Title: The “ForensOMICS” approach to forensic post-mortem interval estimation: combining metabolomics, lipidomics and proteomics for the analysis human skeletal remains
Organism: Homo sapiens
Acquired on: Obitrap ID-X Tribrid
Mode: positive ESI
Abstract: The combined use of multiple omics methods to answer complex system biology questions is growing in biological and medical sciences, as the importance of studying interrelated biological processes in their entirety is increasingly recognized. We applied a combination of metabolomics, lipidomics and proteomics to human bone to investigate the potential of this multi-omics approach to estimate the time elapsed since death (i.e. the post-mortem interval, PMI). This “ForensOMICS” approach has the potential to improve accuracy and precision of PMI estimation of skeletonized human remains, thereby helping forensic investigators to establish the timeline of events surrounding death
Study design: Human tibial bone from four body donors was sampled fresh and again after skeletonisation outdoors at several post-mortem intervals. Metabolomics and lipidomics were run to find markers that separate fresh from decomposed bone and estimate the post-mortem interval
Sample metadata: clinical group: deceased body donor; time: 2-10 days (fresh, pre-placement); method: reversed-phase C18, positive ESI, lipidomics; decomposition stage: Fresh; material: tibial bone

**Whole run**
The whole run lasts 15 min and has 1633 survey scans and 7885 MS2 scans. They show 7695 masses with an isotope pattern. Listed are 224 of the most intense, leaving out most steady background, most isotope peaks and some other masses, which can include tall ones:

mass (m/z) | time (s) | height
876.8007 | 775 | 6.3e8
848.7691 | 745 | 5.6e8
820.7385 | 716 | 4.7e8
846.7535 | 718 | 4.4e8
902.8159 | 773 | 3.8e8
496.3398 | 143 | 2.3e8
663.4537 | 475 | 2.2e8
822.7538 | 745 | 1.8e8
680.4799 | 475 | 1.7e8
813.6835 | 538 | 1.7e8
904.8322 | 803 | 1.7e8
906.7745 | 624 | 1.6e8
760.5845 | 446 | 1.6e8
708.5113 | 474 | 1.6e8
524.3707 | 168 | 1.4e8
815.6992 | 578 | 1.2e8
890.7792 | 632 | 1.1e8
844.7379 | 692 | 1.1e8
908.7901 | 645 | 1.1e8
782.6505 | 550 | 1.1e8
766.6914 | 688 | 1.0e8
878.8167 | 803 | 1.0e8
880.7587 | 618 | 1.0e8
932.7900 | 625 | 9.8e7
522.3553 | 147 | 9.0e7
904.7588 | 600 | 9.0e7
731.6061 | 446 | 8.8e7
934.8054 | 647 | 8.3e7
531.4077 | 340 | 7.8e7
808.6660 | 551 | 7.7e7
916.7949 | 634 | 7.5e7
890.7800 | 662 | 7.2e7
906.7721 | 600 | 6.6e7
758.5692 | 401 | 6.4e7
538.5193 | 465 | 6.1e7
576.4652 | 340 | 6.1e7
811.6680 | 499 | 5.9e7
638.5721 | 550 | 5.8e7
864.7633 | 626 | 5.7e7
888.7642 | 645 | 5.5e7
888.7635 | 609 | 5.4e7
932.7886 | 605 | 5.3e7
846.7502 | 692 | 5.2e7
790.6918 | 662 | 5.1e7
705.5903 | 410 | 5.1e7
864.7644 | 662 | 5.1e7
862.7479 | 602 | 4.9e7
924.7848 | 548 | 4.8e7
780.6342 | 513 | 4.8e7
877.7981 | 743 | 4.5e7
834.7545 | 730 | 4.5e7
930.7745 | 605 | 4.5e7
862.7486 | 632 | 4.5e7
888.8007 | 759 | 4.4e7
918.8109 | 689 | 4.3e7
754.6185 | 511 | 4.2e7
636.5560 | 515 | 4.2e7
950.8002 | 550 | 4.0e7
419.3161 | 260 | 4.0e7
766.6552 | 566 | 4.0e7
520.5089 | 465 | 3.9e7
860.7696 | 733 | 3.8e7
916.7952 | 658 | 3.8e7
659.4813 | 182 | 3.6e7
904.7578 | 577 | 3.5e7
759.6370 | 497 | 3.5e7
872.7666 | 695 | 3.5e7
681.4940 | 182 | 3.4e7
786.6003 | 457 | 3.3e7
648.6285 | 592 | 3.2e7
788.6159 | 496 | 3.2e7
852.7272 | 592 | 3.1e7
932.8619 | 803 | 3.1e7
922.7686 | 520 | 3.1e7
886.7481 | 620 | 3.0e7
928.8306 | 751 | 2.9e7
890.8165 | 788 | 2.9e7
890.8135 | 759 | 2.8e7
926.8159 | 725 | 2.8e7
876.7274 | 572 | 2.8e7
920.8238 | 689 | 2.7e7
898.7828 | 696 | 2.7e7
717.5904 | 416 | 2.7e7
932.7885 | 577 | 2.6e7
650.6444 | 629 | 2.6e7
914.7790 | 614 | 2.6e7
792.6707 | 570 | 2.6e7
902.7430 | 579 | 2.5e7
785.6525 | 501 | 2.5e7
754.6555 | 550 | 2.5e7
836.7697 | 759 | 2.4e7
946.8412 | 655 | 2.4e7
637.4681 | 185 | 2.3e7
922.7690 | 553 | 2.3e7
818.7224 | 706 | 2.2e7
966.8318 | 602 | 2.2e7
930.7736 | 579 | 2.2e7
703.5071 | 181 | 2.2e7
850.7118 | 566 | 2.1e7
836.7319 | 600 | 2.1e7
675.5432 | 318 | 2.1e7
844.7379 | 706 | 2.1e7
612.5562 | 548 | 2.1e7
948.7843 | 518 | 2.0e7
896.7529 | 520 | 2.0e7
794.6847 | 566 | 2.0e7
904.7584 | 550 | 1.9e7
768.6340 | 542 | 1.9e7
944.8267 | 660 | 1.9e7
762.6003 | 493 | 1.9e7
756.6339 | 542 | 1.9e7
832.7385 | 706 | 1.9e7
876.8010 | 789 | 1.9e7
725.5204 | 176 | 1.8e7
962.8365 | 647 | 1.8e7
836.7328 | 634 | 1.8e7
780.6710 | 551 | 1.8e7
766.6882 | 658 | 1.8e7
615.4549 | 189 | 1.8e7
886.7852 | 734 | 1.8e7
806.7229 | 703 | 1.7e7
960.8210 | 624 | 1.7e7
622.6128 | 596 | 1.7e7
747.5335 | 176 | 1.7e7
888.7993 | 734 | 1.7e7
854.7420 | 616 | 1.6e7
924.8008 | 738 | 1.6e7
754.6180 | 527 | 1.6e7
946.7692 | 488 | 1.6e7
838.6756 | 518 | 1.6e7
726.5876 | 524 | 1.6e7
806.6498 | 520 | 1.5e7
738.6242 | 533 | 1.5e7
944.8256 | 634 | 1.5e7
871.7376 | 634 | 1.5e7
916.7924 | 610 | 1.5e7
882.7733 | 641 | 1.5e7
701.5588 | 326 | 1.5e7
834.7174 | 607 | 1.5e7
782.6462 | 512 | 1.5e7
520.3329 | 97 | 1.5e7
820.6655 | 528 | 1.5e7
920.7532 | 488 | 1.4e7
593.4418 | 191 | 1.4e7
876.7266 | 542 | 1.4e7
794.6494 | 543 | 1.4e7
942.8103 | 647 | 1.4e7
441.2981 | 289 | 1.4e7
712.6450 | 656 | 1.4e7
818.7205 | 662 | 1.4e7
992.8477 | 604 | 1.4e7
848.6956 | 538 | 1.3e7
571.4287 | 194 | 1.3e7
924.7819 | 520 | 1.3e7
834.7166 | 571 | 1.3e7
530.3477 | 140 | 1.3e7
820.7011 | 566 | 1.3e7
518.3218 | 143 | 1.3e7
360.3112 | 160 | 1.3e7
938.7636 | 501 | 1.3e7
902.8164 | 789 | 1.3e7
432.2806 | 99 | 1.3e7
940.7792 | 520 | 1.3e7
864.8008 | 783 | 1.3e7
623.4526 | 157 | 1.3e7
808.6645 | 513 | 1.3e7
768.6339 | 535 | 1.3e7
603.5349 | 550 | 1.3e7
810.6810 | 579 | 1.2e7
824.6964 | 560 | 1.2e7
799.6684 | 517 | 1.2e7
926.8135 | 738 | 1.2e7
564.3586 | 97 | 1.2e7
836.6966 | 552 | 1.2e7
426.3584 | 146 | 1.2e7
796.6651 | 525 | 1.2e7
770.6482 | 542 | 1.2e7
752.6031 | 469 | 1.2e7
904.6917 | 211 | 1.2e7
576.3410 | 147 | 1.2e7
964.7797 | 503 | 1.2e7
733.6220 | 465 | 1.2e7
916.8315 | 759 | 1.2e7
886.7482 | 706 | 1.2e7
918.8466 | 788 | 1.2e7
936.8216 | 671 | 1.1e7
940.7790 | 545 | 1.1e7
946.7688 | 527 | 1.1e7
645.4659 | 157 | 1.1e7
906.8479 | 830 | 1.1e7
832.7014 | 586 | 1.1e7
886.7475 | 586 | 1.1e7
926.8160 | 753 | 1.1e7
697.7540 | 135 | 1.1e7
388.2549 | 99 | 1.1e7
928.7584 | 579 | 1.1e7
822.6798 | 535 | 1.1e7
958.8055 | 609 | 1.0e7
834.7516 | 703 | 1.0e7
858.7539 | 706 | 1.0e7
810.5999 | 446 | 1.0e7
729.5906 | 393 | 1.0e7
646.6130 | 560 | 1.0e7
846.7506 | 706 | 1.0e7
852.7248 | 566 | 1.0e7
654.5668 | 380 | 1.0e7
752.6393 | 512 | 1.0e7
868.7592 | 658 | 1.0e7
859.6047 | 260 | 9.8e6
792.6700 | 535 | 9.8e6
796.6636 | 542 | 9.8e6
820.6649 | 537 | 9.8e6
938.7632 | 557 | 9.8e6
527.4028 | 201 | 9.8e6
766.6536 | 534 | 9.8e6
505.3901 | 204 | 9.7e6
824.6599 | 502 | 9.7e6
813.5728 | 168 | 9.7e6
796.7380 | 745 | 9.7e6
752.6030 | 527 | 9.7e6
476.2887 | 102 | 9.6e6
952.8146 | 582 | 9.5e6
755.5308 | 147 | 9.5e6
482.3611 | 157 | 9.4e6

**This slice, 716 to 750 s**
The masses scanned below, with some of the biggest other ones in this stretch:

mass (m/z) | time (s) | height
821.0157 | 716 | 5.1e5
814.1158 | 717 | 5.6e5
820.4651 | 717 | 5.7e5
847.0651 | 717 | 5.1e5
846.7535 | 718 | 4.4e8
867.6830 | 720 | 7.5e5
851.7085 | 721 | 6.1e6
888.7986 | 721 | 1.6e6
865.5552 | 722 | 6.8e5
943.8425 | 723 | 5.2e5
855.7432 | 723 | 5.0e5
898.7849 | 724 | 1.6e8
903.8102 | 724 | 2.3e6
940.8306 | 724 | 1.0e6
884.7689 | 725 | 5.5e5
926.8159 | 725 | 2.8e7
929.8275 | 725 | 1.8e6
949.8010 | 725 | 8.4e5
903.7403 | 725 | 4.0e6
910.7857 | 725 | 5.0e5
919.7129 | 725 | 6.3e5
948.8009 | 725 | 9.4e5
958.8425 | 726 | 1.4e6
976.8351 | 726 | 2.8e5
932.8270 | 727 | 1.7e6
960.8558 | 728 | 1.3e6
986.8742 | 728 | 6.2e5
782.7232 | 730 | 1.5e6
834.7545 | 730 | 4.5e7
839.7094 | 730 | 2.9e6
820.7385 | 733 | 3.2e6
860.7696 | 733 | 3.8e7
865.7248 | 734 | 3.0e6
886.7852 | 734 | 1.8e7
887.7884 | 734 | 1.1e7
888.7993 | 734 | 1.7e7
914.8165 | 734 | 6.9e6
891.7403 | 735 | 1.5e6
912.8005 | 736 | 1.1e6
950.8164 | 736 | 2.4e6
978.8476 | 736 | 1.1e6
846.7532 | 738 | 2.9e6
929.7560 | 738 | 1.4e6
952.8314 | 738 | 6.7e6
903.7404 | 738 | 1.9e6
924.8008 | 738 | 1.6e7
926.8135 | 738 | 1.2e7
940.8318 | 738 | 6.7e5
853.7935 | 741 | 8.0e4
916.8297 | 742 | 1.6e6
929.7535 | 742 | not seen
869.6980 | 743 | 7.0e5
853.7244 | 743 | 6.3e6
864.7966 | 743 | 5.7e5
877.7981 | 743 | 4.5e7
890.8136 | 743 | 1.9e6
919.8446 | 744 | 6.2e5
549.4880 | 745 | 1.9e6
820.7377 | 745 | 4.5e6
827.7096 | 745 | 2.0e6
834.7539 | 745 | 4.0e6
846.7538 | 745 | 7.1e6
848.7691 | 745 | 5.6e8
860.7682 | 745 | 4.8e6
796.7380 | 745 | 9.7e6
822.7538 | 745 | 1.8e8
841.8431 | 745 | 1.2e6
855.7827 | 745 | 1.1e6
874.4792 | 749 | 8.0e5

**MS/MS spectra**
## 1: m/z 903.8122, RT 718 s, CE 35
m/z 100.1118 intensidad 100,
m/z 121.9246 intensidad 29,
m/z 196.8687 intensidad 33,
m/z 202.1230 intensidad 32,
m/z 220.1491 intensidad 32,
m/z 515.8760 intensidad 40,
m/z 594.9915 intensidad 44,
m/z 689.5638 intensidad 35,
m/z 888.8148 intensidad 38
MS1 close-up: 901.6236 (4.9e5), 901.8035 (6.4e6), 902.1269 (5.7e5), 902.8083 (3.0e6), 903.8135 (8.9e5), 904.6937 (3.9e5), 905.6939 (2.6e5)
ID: Ion formula probably C56H107N2O6+. Another ion of the same compound would help confirm this.

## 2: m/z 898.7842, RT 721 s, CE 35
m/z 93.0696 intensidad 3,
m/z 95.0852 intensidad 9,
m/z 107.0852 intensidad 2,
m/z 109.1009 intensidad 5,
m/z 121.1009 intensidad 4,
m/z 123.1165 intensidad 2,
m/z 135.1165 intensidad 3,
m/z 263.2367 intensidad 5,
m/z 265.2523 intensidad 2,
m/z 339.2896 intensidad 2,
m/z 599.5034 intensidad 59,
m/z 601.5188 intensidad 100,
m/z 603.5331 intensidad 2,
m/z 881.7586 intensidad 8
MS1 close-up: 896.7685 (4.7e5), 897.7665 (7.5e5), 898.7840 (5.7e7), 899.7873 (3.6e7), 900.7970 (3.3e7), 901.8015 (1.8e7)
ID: Level 3: TG 54:5 | C57H100O6 | [M+NH4]+. Sum composition; the individual chains are not resolved.
Peak formulas, by exact mass: 881.7586 C57H101O6+; 601.5188 C39H69O4+; 599.5034 C39H67O4+; 263.2367 C18H31O+; 109.1009 C8H13+; 95.0852 C7H11+

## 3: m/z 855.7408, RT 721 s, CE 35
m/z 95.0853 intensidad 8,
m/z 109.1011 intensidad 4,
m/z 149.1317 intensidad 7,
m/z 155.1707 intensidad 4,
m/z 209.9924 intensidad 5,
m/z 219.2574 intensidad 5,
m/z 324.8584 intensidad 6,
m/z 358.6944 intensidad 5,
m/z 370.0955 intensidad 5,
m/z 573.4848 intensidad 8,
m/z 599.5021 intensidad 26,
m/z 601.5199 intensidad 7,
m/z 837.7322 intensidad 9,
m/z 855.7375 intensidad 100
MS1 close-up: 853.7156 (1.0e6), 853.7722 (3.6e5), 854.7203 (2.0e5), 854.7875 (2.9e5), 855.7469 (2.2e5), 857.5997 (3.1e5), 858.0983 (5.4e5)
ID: Ion C55H99O6+, likely [M+H]+ of C55H98O6; structure open. Likely class: Glycerolipids.
Peak formulas, by exact mass: 855.7375 C55H99O6+ precursor; 837.7322 C55H97O5+; 601.5199 C39H69O4+; 599.5021 C39H67O4+; 573.4848 C37H65O4+; 149.1317 C11H17+; 109.1011 C8H13+; 95.0853 C7H11+

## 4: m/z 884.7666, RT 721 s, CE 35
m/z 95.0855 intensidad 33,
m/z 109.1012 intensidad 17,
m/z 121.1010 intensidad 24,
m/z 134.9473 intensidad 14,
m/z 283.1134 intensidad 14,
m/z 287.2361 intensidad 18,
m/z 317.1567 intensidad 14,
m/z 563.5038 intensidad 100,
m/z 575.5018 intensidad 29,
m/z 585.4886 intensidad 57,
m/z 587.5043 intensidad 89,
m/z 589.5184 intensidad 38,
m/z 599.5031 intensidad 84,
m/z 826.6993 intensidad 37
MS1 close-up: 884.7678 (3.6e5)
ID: triacylglycerol; TG 53:5; C56H98O6; [M+NH4]+. Sum composition; the individual chains are not resolved.
Peak formulas, by exact mass: 599.5031 C39H67O4+; 589.5184 C38H69O4+; 587.5043 C38H67O4+; 585.4886 C38H65O4+; 575.5018 C37H67O4+; 563.5038 C36H67O4+; 287.2361 C20H31O+; 121.1010 C9H13+; 109.1012 C8H13+; 95.0855 C7H11+

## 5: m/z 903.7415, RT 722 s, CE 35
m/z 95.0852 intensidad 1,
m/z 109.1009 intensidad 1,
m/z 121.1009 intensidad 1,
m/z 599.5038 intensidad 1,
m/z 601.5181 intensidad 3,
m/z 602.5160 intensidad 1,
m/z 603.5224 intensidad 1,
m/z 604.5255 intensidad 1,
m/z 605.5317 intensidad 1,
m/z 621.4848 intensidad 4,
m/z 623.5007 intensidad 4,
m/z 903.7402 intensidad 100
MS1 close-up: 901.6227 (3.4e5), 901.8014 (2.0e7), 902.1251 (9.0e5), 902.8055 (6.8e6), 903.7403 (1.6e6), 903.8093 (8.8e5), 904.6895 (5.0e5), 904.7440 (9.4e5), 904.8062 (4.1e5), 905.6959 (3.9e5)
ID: Appears at about the same time as scan 2, and together they fit one molecule, C57H100O6, as [M+NH4]+ there and [M+Na]+ here. That would make the ion C57H100NaO6+.
Peak formulas, by exact mass: 903.7402 C57H100NaO6+ precursor; 601.5181 C39H69O4+; 599.5038 C39H67O4+; 121.1009 C9H13+; 109.1009 C8H13+; 95.0852 C7H11+

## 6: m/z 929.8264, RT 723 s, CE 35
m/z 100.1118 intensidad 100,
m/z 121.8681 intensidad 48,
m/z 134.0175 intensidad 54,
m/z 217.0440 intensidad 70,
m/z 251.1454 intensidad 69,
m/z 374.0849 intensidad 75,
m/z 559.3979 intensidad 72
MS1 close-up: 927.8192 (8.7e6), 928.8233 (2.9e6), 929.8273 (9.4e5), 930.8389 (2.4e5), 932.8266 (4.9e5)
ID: Ion formula probably C58H109N2O6+. Another ion of the same compound would help confirm this.

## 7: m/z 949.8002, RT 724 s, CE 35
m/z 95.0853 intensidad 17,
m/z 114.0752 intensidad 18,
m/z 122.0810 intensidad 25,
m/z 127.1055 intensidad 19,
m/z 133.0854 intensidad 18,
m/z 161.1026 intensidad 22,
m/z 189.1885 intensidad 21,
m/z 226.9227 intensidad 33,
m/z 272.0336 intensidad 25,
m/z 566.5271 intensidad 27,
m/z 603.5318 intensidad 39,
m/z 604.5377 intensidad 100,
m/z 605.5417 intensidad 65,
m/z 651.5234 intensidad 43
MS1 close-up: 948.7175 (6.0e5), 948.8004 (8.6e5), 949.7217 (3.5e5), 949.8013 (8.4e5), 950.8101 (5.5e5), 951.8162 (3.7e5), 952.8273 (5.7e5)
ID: Composition C61H106NO6+; not identified further. What was isolated is the M+1 isotope of that ion.

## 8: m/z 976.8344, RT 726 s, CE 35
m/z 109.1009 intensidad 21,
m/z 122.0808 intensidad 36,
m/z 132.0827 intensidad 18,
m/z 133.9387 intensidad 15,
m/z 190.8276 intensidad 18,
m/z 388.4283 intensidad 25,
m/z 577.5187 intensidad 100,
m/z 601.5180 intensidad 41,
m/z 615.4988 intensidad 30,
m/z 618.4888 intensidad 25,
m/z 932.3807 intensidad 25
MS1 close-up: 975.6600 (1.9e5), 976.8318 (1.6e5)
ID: Ion formula probably C63H110NO6+.
Peak formulas, by exact mass: 618.4888 C41H64NO3+; 615.4988 C39H67O5+; 601.5180 C39H69O4+; 577.5187 C37H69O4+; 109.1009 C8H13+

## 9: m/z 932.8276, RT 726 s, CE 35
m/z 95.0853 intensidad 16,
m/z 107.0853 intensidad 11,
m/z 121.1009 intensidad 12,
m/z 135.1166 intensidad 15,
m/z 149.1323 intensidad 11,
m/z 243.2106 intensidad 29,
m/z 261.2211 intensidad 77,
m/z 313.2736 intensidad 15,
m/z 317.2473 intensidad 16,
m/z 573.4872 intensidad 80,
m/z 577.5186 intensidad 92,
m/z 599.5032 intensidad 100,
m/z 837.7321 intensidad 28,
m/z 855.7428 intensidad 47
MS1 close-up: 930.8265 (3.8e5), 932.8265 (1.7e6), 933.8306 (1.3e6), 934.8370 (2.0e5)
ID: Fragments with one fitting formula: 149.1323 C11H17+, 135.1166 C10H15+, 121.1009 C9H13+, 107.0853 C8H11+, 95.0853 C7H11+.

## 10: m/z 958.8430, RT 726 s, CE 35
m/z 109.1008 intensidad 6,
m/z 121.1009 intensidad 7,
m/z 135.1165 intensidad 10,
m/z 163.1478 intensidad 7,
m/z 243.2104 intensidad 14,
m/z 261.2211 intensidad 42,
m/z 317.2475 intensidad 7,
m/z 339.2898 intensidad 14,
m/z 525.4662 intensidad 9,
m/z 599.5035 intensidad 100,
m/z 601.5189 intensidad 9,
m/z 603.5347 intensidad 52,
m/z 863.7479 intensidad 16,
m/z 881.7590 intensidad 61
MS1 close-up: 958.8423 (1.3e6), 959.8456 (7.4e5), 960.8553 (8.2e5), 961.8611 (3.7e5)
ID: Ion formula probably C60H112NO7+. Another ion of the same compound would help confirm this.
Peak formulas, by exact mass: 881.7590 C57H101O6+; 863.7479 C57H99O5+; 603.5347 C39H71O4+; 601.5189 C39H69O4+; 599.5035 C39H67O4+; 339.2898 C21H39O3+; 317.2475 C21H33O2+; 261.2211 C18H29O+; 243.2104 C18H27+; 163.1478 C12H19+; 135.1165 C10H15+; 121.1009 C9H13+; 109.1008 C8H13+

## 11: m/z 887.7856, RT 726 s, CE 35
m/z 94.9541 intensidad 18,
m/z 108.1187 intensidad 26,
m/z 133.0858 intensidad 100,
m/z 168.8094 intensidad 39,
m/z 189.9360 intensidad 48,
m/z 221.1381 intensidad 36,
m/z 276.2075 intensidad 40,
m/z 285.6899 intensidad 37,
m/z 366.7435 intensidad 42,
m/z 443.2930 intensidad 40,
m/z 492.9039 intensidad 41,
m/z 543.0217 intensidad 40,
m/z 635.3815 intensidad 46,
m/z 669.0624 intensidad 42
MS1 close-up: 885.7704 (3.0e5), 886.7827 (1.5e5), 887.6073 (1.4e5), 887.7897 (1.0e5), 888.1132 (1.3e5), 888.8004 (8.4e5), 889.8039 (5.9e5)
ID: Ion formula probably C56H104NO6+. What was isolated is the M+1 isotope of that ion. The spectrum may be mixed.

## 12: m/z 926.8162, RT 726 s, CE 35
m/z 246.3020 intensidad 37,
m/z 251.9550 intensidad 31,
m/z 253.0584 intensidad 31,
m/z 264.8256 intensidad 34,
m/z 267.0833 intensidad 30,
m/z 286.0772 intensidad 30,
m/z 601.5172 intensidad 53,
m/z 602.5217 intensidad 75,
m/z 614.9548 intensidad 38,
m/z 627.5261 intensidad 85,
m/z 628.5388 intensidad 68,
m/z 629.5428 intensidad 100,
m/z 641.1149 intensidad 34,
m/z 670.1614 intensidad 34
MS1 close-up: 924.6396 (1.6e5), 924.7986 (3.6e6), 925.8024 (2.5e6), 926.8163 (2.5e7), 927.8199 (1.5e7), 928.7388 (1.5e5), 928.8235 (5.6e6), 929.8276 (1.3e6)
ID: Composition C59H108NO6+; not identified further.

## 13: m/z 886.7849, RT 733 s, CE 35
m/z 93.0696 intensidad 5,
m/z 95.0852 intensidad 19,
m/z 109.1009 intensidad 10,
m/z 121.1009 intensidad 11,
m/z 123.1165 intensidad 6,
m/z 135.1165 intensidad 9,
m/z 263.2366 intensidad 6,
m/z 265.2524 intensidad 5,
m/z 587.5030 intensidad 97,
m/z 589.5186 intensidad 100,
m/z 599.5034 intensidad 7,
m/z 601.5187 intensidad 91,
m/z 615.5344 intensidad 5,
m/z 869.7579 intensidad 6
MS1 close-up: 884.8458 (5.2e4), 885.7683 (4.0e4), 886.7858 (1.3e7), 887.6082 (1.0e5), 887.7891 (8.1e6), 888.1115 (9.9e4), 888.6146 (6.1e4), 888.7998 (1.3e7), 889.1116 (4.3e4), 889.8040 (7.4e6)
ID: Level 3: TG 53:4 | C56H100O6 | [M+NH4]+.
Peak formulas, by exact mass: 869.7579 C56H101O6+; 615.5344 C40H71O4+; 601.5187 C39H69O4+; 599.5034 C39H67O4+; 589.5186 C38H69O4+; 587.5030 C38H67O4+; 265.2524 C18H33O+; 263.2366 C18H31O+; 135.1165 C10H15+; 123.1165 C9H15+; 121.1009 C9H13+; 109.1009 C8H13+; 95.0852 C7H11+; 93.0696 C7H9+

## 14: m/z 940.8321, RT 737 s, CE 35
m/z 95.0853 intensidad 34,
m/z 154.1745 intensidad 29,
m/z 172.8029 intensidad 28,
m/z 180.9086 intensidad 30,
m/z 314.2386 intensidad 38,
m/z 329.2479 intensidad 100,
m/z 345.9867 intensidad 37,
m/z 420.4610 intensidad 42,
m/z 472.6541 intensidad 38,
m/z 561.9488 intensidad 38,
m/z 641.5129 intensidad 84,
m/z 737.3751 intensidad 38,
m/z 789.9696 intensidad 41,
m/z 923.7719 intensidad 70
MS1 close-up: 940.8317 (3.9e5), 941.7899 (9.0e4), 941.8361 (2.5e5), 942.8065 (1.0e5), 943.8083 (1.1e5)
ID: Ion formula probably C60H110NO6+.

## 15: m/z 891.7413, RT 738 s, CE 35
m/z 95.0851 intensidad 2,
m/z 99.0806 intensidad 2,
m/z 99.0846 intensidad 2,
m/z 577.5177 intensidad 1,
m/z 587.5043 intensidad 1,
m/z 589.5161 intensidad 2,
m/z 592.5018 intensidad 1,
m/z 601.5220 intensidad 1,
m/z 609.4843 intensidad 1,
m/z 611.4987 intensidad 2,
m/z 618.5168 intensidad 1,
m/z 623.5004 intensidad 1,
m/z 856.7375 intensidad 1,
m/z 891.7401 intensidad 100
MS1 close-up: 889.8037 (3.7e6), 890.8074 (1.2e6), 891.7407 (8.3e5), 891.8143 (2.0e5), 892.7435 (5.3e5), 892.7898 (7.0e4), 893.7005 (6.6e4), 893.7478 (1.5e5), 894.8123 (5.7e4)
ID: Elutes with scan 13, and together they fit one molecule, C56H100O6, as [M+NH4]+ there and [M+Na]+ here. The ion is then C56H100NaO6+.
Peak formulas, by exact mass: 891.7401 C56H100NaO6+ precursor; 611.4987 C38H68NaO4+; 587.5043 C38H67O4+; 99.0806 C6H11O+; 95.0851 C7H11+

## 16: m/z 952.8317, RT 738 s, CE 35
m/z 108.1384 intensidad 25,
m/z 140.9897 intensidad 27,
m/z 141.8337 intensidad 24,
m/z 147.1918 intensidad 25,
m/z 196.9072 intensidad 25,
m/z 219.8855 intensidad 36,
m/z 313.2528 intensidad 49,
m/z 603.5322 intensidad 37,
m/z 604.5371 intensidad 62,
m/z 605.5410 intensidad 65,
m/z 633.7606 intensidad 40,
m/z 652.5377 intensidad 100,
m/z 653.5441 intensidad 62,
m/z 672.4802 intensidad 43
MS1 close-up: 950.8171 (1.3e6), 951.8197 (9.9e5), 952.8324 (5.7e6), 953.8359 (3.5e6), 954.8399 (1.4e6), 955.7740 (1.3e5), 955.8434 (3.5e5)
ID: Composition C61H110NO6+; not identified further.

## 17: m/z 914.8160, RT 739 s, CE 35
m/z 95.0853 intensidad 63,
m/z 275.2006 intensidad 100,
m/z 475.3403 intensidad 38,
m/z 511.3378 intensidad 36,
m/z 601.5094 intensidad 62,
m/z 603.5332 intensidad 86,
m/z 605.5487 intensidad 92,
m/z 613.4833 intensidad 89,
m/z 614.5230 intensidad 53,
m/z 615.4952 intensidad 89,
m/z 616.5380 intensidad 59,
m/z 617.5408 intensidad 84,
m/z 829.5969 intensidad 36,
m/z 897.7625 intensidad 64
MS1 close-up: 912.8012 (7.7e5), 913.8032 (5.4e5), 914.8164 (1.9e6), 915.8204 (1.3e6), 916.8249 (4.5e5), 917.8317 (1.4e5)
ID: Composition C58H108NO6+; not identified further.

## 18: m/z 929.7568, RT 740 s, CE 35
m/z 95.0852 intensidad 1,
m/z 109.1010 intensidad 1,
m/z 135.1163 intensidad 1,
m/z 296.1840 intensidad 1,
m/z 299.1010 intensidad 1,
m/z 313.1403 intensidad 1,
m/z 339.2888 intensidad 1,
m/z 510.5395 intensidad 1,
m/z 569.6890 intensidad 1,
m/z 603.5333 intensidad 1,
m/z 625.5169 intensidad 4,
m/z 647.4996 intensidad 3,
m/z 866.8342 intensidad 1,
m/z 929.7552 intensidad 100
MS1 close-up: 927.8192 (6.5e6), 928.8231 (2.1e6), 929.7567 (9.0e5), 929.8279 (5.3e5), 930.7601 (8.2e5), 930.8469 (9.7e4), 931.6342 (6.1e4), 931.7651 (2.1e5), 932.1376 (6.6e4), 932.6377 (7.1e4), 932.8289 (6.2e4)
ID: Ion formula probably C59H102NaO6+.
Peak formulas, by exact mass: 929.7552 C59H102NaO6+ precursor; 339.2888 C21H39O3+; 313.1403 C17H22NaO4+; 135.1163 C10H15+; 109.1010 C8H13+; 95.0852 C7H11+

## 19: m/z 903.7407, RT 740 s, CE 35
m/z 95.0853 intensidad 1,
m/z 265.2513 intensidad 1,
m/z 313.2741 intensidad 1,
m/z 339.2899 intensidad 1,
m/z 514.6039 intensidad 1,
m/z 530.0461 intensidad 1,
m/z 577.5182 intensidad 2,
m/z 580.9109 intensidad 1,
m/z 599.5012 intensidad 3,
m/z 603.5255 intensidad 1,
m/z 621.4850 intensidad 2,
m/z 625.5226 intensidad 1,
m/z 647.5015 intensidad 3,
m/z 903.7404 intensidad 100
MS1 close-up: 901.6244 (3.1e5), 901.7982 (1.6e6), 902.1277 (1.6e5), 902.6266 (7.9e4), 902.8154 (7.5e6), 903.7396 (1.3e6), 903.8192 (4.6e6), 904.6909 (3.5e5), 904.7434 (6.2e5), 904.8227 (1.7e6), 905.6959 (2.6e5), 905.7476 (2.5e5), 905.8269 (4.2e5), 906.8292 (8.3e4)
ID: Ion formula probably C57H100NaO6+. The spectrum may be mixed.
Peak formulas, by exact mass: 903.7404 C57H100NaO6+ precursor; 647.5015 C41H68NaO4+; 577.5182 C37H69O4+; 339.2899 C21H39O3+; 313.2741 C19H37O3+; 265.2513 C18H33O+; 95.0853 C7H11+

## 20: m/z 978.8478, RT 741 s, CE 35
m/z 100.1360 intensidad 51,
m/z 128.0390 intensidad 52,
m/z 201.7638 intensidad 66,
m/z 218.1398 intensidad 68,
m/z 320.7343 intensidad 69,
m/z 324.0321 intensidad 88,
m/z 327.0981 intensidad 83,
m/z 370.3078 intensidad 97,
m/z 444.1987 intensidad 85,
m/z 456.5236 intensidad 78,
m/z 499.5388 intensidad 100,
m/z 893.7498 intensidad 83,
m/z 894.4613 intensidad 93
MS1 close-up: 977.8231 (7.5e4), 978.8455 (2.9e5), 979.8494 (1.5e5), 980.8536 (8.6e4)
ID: Ion formula probably C63H112NO6+. Some main peaks are unassigned, so the spectrum may be mixed.

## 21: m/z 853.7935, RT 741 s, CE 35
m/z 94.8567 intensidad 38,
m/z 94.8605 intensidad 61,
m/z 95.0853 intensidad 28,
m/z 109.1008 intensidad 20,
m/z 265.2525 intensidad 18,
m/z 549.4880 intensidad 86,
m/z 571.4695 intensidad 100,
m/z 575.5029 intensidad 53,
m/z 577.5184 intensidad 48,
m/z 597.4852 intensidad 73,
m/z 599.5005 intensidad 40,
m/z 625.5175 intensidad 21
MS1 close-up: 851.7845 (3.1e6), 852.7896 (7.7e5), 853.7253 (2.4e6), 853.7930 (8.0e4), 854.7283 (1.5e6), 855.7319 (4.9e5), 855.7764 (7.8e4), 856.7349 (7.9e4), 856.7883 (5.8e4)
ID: Ion formula probably C52H105N2O6+. Another ion of the same compound would help confirm this. The spectrum may be mixed.

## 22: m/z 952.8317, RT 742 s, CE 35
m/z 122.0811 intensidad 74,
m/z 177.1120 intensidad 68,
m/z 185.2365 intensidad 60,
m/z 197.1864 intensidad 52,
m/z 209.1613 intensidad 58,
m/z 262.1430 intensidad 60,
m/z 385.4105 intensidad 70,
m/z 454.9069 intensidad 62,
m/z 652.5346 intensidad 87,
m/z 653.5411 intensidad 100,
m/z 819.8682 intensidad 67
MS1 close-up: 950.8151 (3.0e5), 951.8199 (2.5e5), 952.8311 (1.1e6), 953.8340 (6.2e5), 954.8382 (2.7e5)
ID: Ion formula probably C61H110NO6+.

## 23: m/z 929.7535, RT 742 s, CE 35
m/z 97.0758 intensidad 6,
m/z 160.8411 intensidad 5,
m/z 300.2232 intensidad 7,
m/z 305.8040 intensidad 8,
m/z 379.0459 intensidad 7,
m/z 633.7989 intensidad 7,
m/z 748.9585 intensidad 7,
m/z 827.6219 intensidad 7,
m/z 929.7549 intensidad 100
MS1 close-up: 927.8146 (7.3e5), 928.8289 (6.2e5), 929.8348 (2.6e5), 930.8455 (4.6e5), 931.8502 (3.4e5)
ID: Ion formula probably C59H102NaO6+. A better scan would help confirm this.

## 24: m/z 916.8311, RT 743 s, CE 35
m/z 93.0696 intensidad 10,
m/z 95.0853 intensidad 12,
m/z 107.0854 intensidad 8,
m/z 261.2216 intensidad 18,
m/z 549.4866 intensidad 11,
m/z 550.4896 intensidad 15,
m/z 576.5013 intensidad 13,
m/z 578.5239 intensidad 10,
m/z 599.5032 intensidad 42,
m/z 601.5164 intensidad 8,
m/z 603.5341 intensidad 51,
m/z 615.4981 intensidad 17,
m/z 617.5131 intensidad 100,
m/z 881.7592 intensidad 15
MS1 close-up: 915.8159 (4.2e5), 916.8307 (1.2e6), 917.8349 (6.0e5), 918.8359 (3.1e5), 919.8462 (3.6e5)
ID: Ion formula probably C58H110NO6+.
Peak formulas, by exact mass: 617.5131 C39H69O5+; 603.5341 C39H71O4+; 601.5164 C39H69O4+; 549.4866 C35H65O4+; 261.2216 C18H29O+; 107.0854 C8H11+; 95.0853 C7H11+; 93.0696 C7H9+

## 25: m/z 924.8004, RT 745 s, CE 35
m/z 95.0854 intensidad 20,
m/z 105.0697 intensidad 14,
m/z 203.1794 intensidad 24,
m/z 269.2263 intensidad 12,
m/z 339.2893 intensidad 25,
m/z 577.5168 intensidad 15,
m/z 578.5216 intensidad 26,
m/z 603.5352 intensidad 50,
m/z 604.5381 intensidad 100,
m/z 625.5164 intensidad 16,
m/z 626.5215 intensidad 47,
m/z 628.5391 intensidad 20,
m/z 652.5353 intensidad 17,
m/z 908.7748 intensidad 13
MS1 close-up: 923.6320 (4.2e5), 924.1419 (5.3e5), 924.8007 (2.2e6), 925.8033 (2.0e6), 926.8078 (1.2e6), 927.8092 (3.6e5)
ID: Composition C59H106NO6+; not identified further. Likely class: Glycerolipids.
Peak formulas, by exact mass: 628.5391 C41H72O4+•; 625.5164 C41H69O4+; 603.5352 C39H71O4+; 577.5168 C37H69O4+; 339.2893 C21H39O3+; 269.2263 C20H29+; 203.1794 C15H23+; 105.0697 C8H9+; 95.0854 C7H11+

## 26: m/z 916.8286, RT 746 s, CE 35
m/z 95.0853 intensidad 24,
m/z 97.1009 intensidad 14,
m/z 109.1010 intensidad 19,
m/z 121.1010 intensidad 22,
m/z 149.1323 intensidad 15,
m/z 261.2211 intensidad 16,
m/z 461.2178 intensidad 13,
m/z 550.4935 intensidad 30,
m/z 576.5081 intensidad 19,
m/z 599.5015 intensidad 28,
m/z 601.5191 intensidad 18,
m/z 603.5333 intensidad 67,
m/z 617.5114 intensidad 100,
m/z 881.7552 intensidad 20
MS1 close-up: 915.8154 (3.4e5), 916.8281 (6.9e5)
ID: Ion formula probably C58H110NO6+.
Peak formulas, by exact mass: 617.5114 C39H69O5+; 603.5333 C39H71O4+; 601.5191 C39H69O4+; 576.5081 C37H68O4+•; 261.2211 C18H29O+; 149.1323 C11H17+; 121.1010 C9H13+; 109.1010 C8H13+; 97.1009 C7H13+; 95.0853 C7H11+

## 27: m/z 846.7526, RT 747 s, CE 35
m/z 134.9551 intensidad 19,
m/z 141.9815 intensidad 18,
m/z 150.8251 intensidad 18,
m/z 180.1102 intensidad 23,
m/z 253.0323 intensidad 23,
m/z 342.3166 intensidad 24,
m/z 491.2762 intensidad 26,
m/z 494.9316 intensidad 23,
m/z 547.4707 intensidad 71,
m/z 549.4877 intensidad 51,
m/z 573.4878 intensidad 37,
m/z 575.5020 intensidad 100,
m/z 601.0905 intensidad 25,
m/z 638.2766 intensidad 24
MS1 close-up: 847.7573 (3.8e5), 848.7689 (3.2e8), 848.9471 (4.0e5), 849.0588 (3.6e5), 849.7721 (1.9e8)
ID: Level 3: TG 50:3 | C53H96O6 | [M+NH4]+. Sum composition; the individual chains are not resolved.
Peak formulas, by exact mass: 575.5020 C37H67O4+; 573.4878 C37H65O4+; 549.4877 C35H65O4+; 547.4707 C35H63O4+

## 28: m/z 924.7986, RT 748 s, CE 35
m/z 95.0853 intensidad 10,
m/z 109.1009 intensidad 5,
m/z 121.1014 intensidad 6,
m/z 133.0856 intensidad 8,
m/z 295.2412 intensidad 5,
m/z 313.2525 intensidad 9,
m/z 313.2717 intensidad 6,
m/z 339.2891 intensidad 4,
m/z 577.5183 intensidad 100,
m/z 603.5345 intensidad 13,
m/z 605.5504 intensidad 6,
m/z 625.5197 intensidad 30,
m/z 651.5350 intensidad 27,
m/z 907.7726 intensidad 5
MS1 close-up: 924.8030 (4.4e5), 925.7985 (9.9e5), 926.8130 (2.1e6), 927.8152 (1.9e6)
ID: Fragments with one fitting formula: 133.0856 C6H13O3+, 121.1014 C9H13+, 109.1009 C8H13+, 95.0853 C7H11+.

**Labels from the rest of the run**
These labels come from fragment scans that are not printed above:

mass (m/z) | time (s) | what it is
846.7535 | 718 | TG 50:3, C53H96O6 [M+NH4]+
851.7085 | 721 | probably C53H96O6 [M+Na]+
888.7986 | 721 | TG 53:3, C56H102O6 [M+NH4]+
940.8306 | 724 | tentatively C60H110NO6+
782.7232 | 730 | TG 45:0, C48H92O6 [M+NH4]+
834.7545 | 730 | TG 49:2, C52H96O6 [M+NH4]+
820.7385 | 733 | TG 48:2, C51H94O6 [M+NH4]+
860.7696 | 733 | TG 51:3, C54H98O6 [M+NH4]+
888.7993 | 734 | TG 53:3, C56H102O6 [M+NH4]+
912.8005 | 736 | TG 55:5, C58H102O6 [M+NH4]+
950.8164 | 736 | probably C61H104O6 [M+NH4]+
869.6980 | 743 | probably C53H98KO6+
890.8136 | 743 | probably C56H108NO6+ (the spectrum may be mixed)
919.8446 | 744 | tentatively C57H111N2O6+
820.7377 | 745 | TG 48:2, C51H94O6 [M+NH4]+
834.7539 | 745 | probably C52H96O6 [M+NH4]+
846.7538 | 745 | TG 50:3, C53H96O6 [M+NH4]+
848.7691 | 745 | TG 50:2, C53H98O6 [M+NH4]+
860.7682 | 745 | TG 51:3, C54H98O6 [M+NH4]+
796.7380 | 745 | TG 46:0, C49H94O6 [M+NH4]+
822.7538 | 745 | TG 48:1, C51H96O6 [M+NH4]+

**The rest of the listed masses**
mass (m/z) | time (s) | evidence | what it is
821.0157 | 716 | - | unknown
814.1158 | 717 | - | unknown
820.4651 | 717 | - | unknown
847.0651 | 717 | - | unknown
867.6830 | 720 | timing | probably [M+K]+ of the molecule that gives 846.7535 (TG 50:3)
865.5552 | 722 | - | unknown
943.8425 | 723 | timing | probably [M+NH4]+ of the molecule that gives 926.8159 (C59H107NO6)
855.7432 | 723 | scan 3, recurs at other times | probably C55H98O6 [M+H]+ (perhaps background, or a peak's tail)
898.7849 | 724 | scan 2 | TG 54:5, C57H100O6 [M+NH4]+
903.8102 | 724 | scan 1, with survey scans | probably an isotope peak of 900.7968, and not the ion that its scan alone suggests
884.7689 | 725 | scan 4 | TG 53:5, C56H98O6 [M+NH4]+
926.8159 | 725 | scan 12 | probably C59H108NO6+, which with 948.8009 and 943.8425 fits [M+H]+ of C59H107NO6
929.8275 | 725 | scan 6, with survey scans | probably an isotope peak of 926.8159, and not the ion that its scan alone suggests
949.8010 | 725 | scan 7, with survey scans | probably an isotope peak of 948.8009
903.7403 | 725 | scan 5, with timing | probably [M+Na]+ of the molecule that gives 898.7849 (TG 54:5)
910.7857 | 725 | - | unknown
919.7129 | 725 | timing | probably [M+K]+ of the molecule that gives 898.7849 (TG 54:5)
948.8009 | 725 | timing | probably [M+Na]+ of the molecule that gives 926.8159 (C59H107NO6)
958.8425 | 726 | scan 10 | tentatively C60H112NO7+
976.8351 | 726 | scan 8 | tentatively C63H110NO6+
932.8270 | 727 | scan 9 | unknown
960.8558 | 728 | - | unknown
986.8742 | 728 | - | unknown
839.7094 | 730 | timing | probably [M+Na]+ of the molecule that gives 834.7545 (TG 49:2)
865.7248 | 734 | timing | probably [M+Na]+ of the molecule that gives 860.7696 (TG 51:3)
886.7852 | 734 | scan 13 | TG 53:4, C56H100O6 [M+NH4]+
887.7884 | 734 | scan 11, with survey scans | probably an isotope peak of 886.7852
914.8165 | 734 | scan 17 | probably C58H108NO6+
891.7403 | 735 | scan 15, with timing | probably [M+Na]+ of the molecule that gives 886.7852 (TG 53:4)
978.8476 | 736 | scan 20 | tentatively C63H112NO6+ (the spectrum may be mixed)
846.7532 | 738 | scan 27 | TG 50:3, C53H96O6 [M+NH4]+
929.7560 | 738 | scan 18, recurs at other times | tentatively C59H102NaO6+ (perhaps background, or a peak's tail)
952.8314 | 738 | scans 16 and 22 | probably C61H110NO6+
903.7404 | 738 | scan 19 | tentatively C57H100NaO6+ (the spectrum may be mixed)
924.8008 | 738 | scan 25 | C59H106NO6+
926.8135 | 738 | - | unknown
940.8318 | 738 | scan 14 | tentatively C60H110NO6+
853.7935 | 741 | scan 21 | tentatively C52H105N2O6+ (the spectrum may be mixed)
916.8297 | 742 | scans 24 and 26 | tentatively C58H110NO6+
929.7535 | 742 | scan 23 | tentatively C59H102NaO6+ (not in the survey scan, so doubtful)
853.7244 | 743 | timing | probably [M+Na]+ of the molecule that gives 848.7691 (TG 50:2)
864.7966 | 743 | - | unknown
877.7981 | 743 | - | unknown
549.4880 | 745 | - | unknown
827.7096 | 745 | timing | probably [M+Na]+ of the molecule that gives 822.7538 (TG 48:1)
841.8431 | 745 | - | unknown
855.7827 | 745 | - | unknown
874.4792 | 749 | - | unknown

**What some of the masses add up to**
- At 718 s, 2 masses probably come from one molecule, TG 50:3 (C53H96O6): 846.7535 [M+NH4]+ and 867.6830 [M+K]+.
- At 724 s, 3 masses probably come from one molecule, TG 54:5 (C57H100O6): 898.7849 [M+NH4]+, 903.7403 [M+Na]+ and 919.7129 [M+K]+.
- At 725 s, 3 masses probably come from one molecule, C59H107NO6: 926.8159 [M+H]+, 948.8009 [M+Na]+ and 943.8425 [M+NH4]+.
- At 730 s, 2 masses probably come from one molecule, TG 49:2 (C52H96O6): 834.7545 [M+NH4]+ and 839.7094 [M+Na]+.
- At 733 s, 2 masses probably come from one molecule, TG 51:3 (C54H98O6): 860.7696 [M+NH4]+ and 865.7248 [M+Na]+.
- At 734 s, 2 masses probably come from one molecule, TG 53:4 (C56H100O6): 886.7852 [M+NH4]+ and 891.7403 [M+Na]+.
- At 745 s, 2 masses probably come from one molecule, TG 50:2 (C53H98O6): 848.7691 [M+NH4]+ and 853.7244 [M+Na]+.
- At 745 s, 2 masses probably come from one molecule, TG 48:1 (C51H96O6): 822.7538 [M+NH4]+ and 827.7096 [M+Na]+.